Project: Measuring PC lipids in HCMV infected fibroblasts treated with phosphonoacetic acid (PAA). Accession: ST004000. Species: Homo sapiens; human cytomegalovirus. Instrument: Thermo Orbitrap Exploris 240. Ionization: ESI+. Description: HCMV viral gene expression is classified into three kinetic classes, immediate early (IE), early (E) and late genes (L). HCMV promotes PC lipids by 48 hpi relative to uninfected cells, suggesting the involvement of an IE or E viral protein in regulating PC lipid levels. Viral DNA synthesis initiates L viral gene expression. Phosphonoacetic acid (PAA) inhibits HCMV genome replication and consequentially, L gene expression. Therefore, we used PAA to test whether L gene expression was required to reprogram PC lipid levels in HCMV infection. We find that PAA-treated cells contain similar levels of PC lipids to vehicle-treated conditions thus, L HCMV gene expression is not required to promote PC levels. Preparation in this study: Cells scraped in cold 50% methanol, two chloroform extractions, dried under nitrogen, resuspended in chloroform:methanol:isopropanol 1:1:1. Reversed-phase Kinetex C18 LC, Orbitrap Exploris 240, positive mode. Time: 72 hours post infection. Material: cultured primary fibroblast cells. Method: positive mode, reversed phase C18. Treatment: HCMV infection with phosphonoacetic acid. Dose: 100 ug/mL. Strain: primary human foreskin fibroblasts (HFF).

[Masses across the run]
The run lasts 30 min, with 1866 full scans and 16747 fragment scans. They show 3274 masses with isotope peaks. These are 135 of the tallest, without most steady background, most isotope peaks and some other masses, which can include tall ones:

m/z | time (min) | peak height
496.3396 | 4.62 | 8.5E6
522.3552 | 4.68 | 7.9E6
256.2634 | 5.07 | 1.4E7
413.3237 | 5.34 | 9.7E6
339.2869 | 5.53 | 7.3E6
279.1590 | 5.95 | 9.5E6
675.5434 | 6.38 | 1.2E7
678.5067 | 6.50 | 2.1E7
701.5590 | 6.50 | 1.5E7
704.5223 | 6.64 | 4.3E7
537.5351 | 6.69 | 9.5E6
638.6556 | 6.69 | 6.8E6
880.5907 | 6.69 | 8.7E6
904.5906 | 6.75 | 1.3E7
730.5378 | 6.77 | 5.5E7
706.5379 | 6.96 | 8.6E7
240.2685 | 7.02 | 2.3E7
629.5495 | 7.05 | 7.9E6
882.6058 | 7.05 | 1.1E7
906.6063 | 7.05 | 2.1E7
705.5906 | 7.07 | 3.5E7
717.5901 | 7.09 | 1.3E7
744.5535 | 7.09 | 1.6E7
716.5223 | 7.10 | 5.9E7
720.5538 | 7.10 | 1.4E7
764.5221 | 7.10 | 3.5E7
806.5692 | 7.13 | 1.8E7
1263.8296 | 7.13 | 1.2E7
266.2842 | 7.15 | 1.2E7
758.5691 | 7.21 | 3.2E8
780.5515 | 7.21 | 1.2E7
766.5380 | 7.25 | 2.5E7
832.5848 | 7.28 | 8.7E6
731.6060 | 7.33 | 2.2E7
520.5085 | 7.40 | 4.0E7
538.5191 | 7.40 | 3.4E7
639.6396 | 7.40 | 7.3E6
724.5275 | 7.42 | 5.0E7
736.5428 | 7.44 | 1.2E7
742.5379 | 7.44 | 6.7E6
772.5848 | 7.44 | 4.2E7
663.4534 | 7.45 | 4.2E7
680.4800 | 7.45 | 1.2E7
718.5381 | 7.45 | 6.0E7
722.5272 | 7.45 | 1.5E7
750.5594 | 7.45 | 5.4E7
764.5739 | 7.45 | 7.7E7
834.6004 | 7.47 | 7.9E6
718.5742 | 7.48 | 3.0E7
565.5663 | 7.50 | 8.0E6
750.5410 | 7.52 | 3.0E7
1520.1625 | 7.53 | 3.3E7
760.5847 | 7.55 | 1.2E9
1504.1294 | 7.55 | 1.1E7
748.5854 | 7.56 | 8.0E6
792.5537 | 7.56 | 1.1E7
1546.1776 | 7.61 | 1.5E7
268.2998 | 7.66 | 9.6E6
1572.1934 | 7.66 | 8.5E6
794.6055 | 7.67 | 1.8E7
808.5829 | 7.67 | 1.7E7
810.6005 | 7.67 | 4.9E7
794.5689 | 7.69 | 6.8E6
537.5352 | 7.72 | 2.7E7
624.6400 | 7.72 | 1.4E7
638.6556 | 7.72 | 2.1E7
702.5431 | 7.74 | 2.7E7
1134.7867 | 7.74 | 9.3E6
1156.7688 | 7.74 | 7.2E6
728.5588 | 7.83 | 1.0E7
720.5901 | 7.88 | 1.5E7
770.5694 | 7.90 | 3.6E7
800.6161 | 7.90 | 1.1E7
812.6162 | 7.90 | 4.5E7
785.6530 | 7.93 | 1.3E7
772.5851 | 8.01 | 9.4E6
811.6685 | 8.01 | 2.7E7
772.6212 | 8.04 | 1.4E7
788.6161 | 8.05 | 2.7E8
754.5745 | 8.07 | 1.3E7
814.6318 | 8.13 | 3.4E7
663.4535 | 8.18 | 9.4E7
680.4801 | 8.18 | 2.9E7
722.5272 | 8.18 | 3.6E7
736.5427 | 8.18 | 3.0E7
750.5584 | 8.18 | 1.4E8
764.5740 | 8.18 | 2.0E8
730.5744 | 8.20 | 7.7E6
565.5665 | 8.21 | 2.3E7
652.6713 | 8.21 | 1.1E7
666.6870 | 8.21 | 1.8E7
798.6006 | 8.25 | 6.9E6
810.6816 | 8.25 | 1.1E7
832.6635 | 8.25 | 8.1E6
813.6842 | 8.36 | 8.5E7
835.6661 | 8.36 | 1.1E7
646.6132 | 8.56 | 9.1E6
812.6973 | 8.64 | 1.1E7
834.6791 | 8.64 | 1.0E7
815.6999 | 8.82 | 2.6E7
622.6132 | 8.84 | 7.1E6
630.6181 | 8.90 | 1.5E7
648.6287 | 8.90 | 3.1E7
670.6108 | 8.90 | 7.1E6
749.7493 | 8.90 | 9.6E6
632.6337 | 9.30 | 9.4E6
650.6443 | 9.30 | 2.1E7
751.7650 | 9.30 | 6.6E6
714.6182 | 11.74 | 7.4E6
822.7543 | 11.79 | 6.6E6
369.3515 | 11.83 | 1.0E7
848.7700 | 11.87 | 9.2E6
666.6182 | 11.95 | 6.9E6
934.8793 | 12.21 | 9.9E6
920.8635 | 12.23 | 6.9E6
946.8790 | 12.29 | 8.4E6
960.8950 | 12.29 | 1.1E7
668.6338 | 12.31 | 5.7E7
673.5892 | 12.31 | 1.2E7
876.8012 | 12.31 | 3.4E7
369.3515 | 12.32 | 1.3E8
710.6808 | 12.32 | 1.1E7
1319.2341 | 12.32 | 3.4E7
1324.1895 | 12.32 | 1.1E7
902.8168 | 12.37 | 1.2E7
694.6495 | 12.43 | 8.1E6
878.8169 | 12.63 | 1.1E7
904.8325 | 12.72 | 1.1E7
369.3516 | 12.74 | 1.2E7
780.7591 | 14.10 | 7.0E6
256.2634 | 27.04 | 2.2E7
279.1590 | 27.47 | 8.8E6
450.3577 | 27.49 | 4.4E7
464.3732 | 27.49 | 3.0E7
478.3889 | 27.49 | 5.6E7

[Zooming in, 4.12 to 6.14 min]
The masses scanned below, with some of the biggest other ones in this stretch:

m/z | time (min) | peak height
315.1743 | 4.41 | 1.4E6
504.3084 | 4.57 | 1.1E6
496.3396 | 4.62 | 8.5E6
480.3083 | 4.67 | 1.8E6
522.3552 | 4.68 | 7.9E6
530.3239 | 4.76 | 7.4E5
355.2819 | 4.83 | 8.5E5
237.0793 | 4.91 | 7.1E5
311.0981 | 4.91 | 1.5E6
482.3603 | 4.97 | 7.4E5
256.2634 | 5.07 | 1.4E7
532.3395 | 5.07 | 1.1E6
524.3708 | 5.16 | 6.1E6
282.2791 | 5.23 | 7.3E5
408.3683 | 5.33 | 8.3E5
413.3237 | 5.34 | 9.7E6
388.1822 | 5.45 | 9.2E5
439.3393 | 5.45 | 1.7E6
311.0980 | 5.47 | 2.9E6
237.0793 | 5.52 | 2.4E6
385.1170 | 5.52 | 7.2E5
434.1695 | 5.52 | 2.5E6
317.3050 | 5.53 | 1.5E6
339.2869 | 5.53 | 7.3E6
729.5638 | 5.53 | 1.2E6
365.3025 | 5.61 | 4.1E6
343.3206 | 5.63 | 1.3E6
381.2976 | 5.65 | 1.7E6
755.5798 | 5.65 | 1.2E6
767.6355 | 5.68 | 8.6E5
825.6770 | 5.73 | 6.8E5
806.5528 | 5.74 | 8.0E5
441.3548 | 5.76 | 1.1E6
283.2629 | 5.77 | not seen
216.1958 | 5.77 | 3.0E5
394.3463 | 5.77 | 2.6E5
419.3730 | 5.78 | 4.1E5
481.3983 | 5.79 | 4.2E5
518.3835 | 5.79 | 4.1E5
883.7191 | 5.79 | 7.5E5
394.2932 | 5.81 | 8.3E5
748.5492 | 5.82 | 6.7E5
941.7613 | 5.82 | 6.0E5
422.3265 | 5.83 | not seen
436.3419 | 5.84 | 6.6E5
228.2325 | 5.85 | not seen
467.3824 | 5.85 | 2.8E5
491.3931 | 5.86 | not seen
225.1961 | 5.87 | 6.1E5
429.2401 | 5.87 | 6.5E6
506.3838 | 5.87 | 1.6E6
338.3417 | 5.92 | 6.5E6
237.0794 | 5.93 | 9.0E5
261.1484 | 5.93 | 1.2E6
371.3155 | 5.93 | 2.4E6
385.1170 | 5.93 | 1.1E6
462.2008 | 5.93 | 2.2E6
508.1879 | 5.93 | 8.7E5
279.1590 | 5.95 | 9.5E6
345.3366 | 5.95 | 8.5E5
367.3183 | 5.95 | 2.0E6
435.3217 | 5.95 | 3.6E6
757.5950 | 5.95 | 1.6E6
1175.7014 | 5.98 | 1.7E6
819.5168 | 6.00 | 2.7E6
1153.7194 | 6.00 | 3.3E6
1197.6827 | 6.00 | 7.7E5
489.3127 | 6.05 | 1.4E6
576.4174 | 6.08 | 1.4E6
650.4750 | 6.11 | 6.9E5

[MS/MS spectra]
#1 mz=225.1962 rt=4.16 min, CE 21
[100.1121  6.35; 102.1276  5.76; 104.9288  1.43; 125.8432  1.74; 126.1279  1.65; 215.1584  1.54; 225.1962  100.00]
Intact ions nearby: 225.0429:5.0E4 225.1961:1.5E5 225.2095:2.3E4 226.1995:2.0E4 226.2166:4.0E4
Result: Tentatively Dicyclohexylurea, O=C(NC1CCCCC1)NC1CCCCC1 (C13H24N2O, [M+H]+).
Annotated peaks: 100.1121 C6H14N+ | 102.1276 C6H16N+ | 126.1279 C8H16N+ (loss of C5H9NO) | 225.1962 C13H25N2O+ precursor
Ranked candidates for C13H24N2O [M+H]+: 0.52 Dicyclohexylurea, O=C(NC1CCCCC1)NC1CCCCC1 | 0.48 other

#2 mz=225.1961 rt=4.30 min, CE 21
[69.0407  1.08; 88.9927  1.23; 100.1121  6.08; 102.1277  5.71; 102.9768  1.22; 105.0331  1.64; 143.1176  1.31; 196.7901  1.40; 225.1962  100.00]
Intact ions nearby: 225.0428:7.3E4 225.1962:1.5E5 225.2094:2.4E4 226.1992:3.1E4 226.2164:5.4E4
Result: Likely Dicyclohexylurea, O=C(NC1CCCCC1)NC1CCCCC1 (C13H24N2O, [M+H]+). Class: Organic carbonic acids and derivatives.
Annotated peaks: 100.1121 C6H14N+ (piece *NC1CCCCC1) | 102.1277 C6H16N+ | 105.0331 C7H5O+ | 143.1176 C7H15N2O+ (piece *NC(=O)NC1CCCCC1) | 225.1962 C13H25N2O+ precursor
Ranked candidates for C13H24N2O [M+H]+: 0.88 Dicyclohexylurea, O=C(NC1CCCCC1)NC1CCCCC1 | 0.12 other

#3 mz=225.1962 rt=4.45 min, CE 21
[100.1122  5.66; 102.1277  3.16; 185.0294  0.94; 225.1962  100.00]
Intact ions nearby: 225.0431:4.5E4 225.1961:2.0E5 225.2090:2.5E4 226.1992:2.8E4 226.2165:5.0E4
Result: C13H25N2O+; most likely C13H24N2O as [M+H]+. No structure assigned.
Annotated peaks: 100.1122 C6H14N+ | 102.1277 C6H16N+ | 225.1962 C13H25N2O+ precursor
Ranked candidates for C13H24N2O [M+H]+: 0.36 Dicyclohexylurea, O=C(NC1CCCCC1)NC1CCCCC1 | 0.64 other

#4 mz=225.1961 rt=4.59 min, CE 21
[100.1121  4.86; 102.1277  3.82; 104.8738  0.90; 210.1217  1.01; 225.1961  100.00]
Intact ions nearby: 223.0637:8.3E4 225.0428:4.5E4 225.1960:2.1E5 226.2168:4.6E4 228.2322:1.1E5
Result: C13H25N2O+; most likely C13H24N2O as [M+H]+. No structure assigned.
Annotated peaks: 100.1121 C6H14N+ | 102.1277 C6H16N+ | 225.1961 C13H25N2O+ precursor
Ranked candidates for C13H24N2O [M+H]+: 0.36 Dicyclohexylurea, O=C(NC1CCCCC1)NC1CCCCC1 | 0.64 other

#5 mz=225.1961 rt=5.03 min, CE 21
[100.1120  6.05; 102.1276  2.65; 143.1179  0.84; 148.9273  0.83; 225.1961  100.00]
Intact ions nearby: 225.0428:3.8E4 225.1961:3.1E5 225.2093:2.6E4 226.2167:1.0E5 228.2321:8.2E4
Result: Best structure, with high confidence: Dicyclohexylurea, O=C(NC1CCCCC1)NC1CCCCC1 (C13H24N2O, [M+H]+). Class: Organic carbonic acids and derivatives.
Annotated peaks: 100.1120 C6H14N+ (piece *NC1CCCCC1) | 102.1276 C6H16N+ | 143.1179 C7H15N2O+ (piece *NC(=O)NC1CCCCC1) | 225.1961 C13H25N2O+ precursor
Ranked candidates for C13H24N2O [M+H]+: 0.91 Dicyclohexylurea, O=C(NC1CCCCC1)NC1CCCCC1 | 0.09 other

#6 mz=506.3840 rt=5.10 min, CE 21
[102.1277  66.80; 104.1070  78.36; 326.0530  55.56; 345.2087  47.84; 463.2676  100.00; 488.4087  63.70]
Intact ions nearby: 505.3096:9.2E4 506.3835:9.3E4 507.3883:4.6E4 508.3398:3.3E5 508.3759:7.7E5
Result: Best ion formula, uncertain: C30H52NO5+. A better scan would help confirm this.

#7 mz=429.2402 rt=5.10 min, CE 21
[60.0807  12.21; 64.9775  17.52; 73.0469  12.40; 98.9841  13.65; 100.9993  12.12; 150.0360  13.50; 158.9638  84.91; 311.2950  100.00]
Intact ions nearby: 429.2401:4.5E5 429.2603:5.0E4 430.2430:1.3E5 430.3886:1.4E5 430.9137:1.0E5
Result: Likely siloxane background ion. A better scan would help confirm this.

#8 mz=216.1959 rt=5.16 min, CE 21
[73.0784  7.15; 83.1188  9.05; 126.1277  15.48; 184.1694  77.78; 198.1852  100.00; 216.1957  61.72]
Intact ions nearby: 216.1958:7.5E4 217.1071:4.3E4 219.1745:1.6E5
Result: C12H26NO2+; most likely C12H25NO2 as [M+H]+. No structure assigned.
Annotated peaks: 126.1277 C8H16N+ (loss of C4H10O2) | 184.1694 C11H22NO+ (loss of CH4O) | 198.1852 C12H24NO+ (loss of H2O) | 216.1957 C12H26NO2+ precursor

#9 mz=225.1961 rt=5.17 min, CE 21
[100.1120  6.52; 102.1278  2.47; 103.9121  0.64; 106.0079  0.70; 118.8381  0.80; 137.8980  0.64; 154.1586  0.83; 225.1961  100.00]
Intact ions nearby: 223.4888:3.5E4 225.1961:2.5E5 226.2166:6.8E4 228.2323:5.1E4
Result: C13H25N2O+; most likely C13H24N2O as [M+H]+. No structure assigned.
Annotated peaks: 100.1120 C6H14N+ | 102.1278 C6H16N+ | 154.1586 C10H20N+ (loss of C3H5NO) | 225.1961 C13H25N2O+ precursor
Ranked candidates for C13H24N2O [M+H]+: 0.38 Dicyclohexylurea, O=C(NC1CCCCC1)NC1CCCCC1 | 0.62 other

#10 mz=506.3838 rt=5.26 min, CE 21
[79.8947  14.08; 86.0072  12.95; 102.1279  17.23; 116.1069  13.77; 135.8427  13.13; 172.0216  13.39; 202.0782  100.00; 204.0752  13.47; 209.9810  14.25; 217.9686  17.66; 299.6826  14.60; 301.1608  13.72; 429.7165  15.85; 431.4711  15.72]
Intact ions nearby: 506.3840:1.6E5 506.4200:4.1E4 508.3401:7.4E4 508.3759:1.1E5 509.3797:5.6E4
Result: Best ion formula, uncertain: C30H52NO5+.

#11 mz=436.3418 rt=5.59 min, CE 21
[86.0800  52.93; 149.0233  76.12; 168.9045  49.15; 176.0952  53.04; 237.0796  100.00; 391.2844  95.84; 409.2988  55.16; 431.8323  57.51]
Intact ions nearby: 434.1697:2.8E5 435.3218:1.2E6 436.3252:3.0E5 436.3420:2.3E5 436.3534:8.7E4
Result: Best ion formula, uncertain: C26H46NO4+. The spectrum may be mixed.

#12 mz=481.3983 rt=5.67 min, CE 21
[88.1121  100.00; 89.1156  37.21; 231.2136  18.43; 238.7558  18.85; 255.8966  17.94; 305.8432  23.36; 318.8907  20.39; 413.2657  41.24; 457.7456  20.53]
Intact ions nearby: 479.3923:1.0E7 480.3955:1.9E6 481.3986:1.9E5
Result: Best ion formula, uncertain: C28H53N2O4+. Another ion of the same compound would help confirm this. Some main peaks are unassigned, so the spectrum may be mixed.

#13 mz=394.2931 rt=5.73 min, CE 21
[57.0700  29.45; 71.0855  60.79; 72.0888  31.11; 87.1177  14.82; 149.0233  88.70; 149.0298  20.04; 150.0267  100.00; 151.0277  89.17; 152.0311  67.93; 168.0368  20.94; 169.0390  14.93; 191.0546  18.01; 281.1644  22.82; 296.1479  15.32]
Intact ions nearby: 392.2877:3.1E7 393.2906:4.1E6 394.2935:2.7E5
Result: Not annotated.

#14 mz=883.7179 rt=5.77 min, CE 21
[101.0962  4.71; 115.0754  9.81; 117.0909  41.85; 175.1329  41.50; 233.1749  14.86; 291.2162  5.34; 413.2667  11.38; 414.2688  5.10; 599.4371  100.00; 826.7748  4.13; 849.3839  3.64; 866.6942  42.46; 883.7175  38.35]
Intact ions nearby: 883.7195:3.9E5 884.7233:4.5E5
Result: No confident match or formula.

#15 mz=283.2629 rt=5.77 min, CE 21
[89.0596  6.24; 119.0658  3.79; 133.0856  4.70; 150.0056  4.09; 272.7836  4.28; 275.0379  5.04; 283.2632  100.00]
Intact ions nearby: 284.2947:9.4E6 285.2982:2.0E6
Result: Composition C18H35O2+; not identified further. A better scan would help confirm this.

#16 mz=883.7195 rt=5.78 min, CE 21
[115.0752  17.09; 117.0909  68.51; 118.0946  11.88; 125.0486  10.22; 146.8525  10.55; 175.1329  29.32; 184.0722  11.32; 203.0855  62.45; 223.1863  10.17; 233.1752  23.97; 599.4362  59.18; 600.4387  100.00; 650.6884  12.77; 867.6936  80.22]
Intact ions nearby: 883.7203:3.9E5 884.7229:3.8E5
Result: No confident match or formula.

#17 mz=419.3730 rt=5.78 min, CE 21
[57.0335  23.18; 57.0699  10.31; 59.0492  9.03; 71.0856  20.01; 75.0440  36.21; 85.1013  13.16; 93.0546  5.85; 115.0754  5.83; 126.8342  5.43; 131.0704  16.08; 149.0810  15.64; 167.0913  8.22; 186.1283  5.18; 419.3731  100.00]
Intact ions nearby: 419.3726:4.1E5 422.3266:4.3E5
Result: Tentatively 3-(2-hydroxy-3-octadecoxypropoxy)propane-1,2-diol, CCCCCCCCCCCCCCCCCCOCC(O)COCC(O)CO or a related isomer (C24H50O5, [M+H]+). Class: Glycerolipids.
Annotated peaks: 57.0335 C3H5O+ | 57.0699 C4H9+ | 59.0492 C3H7O+ | 71.0856 C5H11+ | 75.0440 C3H7O2+ | 85.1013 C6H13+ | 93.0546 C3H9O3+ | 115.0754 C6H11O2+ | 131.0704 C6H11O3+ | 149.0810 C6H13O4+ | 167.0913 C6H15O5+ | 419.3731 C24H51O5+ precursor
Ranked candidates for C24H50O5 [M+H]+: 0.30 3-(2-hydroxy-3-octadecoxypropoxy)propane-1,2-diol, CCCCCCCCCCCCCCCCCCOCC(O)COCC(O)CO | 0.23 CC(C)CCCCCCCCCCCCCCCOCC(O)COCC(O)CO | 0.05 CCCCCCC(C)CCCCCCCCCCOCC(O)COCC(O)CO | 0.42 other

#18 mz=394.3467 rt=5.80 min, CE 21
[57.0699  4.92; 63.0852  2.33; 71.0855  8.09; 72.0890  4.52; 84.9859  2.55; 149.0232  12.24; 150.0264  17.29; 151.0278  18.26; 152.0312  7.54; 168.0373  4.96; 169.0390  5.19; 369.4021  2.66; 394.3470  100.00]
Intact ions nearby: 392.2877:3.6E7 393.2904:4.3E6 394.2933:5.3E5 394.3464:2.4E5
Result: No annotation. The spectrum may be mixed.

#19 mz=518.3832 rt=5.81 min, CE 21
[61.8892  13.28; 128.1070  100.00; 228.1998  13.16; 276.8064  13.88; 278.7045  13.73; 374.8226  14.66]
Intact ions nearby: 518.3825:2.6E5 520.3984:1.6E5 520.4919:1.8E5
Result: Best ion formula, uncertain: C31H52NO5+. A better scan would help confirm this.
Annotated peaks: 128.1070 C7H14NO+

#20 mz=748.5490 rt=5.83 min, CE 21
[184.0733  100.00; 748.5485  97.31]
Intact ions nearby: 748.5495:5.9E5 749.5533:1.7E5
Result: Tentatively the lipid PC 32:1;O (C40H78NO9P, [M+H]+).
Annotated peaks: 184.0733 C5H15NO4P+ | 748.5485 C40H79NO9P+ precursor

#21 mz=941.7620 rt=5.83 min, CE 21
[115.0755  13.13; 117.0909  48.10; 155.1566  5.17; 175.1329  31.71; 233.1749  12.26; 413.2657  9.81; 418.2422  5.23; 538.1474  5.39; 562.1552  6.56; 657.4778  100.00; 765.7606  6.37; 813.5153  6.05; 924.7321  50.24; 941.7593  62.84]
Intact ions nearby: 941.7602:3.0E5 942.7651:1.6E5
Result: No annotation.

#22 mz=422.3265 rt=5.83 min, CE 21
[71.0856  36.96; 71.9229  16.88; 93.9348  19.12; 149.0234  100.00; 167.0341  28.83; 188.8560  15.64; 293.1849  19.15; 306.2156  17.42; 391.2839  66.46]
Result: C25H44NO4+; most likely C25H40O4 as [M+NH4]+. No structure assigned. Class: Benzene and substituted derivatives.
Annotated peaks: 71.0856 C5H11+ | 149.0234 C8H5O3+ | 167.0341 C8H7O4+ | 391.2839 C24H39O4+ (loss of CH5N)

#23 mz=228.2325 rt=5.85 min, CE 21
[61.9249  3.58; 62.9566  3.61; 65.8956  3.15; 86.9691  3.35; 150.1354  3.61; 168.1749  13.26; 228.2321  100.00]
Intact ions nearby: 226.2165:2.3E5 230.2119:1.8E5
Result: Best ion formula, uncertain: C14H30NO+. A better scan would help confirm this.

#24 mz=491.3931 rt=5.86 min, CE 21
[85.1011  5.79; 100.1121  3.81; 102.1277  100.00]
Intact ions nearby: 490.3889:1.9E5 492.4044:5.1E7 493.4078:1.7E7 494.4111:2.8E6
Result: Best ion formula, uncertain: C30H52NO4+. What was isolated is the M+1 isotope of that ion.

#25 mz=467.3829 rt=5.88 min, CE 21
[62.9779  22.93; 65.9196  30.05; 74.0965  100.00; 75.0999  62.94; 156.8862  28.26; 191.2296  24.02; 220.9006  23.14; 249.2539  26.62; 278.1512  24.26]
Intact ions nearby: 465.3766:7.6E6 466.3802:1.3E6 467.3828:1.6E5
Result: Best ion formula, uncertain: C27H51N2O4+. Another ion of the same compound would help confirm this. Some main peaks are unassigned, so the spectrum may be mixed.

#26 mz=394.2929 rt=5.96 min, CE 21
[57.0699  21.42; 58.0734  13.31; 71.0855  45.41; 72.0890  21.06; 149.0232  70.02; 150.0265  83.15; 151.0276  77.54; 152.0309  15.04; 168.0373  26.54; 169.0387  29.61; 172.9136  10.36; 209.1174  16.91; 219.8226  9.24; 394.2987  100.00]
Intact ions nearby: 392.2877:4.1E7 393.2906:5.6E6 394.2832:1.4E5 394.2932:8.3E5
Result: Not annotated.

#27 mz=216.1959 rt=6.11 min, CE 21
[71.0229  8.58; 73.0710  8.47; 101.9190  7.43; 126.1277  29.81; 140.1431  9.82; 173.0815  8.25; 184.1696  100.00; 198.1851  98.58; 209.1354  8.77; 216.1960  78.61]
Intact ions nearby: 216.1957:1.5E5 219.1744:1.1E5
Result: C12H26NO2+; most likely C12H25NO2 as [M+H]+. No structure assigned.
Annotated peaks: 126.1277 C8H16N+ (loss of C4H10O2) | 140.1431 C9H18N+ (loss of C3H8O2) | 184.1696 C11H22NO+ (loss of CH4O) | 198.1851 C12H24NO+ (loss of H2O) | 216.1960 C12H26NO2+ precursor

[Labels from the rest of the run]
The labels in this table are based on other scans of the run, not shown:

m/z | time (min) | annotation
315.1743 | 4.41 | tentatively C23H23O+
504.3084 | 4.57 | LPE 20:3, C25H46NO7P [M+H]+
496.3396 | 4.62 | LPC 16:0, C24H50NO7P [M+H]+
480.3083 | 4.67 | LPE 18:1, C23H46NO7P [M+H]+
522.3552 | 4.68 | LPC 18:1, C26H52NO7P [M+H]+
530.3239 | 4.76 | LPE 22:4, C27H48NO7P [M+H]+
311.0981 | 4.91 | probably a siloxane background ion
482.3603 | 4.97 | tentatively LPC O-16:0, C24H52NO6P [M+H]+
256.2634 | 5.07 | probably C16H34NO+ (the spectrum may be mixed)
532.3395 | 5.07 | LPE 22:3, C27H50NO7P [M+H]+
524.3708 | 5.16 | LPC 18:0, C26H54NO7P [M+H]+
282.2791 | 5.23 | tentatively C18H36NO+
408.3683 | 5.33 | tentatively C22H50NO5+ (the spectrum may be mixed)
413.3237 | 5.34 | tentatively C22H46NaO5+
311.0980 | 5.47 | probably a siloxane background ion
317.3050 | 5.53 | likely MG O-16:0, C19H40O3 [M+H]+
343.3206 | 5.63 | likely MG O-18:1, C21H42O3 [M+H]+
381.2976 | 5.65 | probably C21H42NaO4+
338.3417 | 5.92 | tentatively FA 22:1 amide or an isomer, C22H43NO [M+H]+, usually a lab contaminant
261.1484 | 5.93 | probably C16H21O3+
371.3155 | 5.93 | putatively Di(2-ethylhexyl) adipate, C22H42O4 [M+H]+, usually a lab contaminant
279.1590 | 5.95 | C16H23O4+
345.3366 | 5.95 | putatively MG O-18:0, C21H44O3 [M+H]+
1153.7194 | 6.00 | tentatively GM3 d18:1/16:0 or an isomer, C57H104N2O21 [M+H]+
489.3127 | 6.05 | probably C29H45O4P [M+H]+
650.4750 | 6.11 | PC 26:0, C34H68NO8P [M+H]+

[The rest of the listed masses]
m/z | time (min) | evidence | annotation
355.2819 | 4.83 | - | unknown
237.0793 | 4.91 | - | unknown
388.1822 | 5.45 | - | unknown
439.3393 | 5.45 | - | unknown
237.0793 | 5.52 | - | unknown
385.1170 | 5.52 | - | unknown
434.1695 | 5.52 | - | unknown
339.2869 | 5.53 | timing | probably [M+Na]+ of the molecule that gives 317.3050 (likely MG O-16:0)
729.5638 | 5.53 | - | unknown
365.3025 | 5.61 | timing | probably [M+Na]+ of the molecule that gives 343.3206 (likely MG O-18:1)
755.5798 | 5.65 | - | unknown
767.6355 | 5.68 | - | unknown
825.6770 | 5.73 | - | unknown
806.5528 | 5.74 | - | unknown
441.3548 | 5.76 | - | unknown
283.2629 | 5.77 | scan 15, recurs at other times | probably C18H35O2+ (not in the survey scan, so doubtful) (perhaps background, or a peak's tail)
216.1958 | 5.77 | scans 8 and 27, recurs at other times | probably C12H25NO2 [M+H]+ (perhaps background, or a peak's tail)
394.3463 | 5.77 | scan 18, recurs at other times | unknown (perhaps background, or a peak's tail)
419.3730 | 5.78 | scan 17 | tentatively 3-(2-hydroxy-3-octadecoxypropoxy)propane-1,2-diol or an isomer, C24H50O5 [M+H]+, usually a lab contaminant
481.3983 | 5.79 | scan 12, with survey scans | probably an isotope peak of 480.3954, and not the ion that its scan alone suggests
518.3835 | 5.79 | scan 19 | tentatively C31H52NO5+
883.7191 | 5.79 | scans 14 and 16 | unknown
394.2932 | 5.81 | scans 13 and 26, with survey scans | probably an isotope peak of 391.2842
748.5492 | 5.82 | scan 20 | tentatively PC 32:1;O, C40H78NO9P [M+H]+
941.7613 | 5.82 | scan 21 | unknown
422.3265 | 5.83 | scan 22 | probably C25H40O4 [M+NH4]+ (not in the survey scan, so doubtful)
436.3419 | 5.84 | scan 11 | tentatively C26H46NO4+ (the spectrum may be mixed)
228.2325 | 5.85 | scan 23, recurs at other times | tentatively C14H30NO+ (not in the survey scan, so doubtful) (perhaps background, or a peak's tail)
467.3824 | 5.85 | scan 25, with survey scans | probably an isotope peak of 465.3766, and not the ion that its scan alone suggests
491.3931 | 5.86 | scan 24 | perhaps an isotope peak of C30H52NO4+ (not in the survey scan, so doubtful)
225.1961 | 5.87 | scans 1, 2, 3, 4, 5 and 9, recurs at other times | likely Dicyclohexylurea, C13H24N2O [M+H]+, usually a lab contaminant (perhaps background, or a peak's tail)
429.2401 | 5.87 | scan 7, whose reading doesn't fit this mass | unknown
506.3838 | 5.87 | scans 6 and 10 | tentatively C30H52NO5+
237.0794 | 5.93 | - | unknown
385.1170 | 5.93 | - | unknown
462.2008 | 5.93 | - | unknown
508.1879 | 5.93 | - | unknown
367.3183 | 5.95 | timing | probably [M+Na]+ of the molecule that gives 345.3366 (putatively MG O-18:0)
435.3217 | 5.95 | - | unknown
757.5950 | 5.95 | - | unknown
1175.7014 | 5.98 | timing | probably [M+Na]+ of the molecule that gives 1153.7194 (tentatively GM3 d18:1/16:0 or an isomer)
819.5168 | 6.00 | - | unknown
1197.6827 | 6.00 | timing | probably [M+2Na-H]+ of the molecule that gives 1153.7194 (tentatively GM3 d18:1/16:0 or an isomer)
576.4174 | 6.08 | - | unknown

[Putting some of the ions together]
- At 5.53 min, 2 masses probably come from one molecule, likely MG O-16:0 (C19H40O3): 317.3050 [M+H]+ and 339.2869 [M+Na]+.
- At 5.63 min, 2 masses probably come from one molecule, likely MG O-18:1 (C21H42O3): 343.3206 [M+H]+ and 365.3025 [M+Na]+.
- At 5.95 min, 2 masses probably come from one molecule, putatively MG O-18:0 (C21H44O3): 345.3366 [M+H]+ and 367.3183 [M+Na]+.
- At 6.00 min, 3 masses probably come from one molecule, tentatively GM3 d18:1/16:0 or an isomer (C57H104N2O21): 1153.7194 [M+H]+, 1175.7014 [M+Na]+ and 1197.6827 [M+2Na-H]+.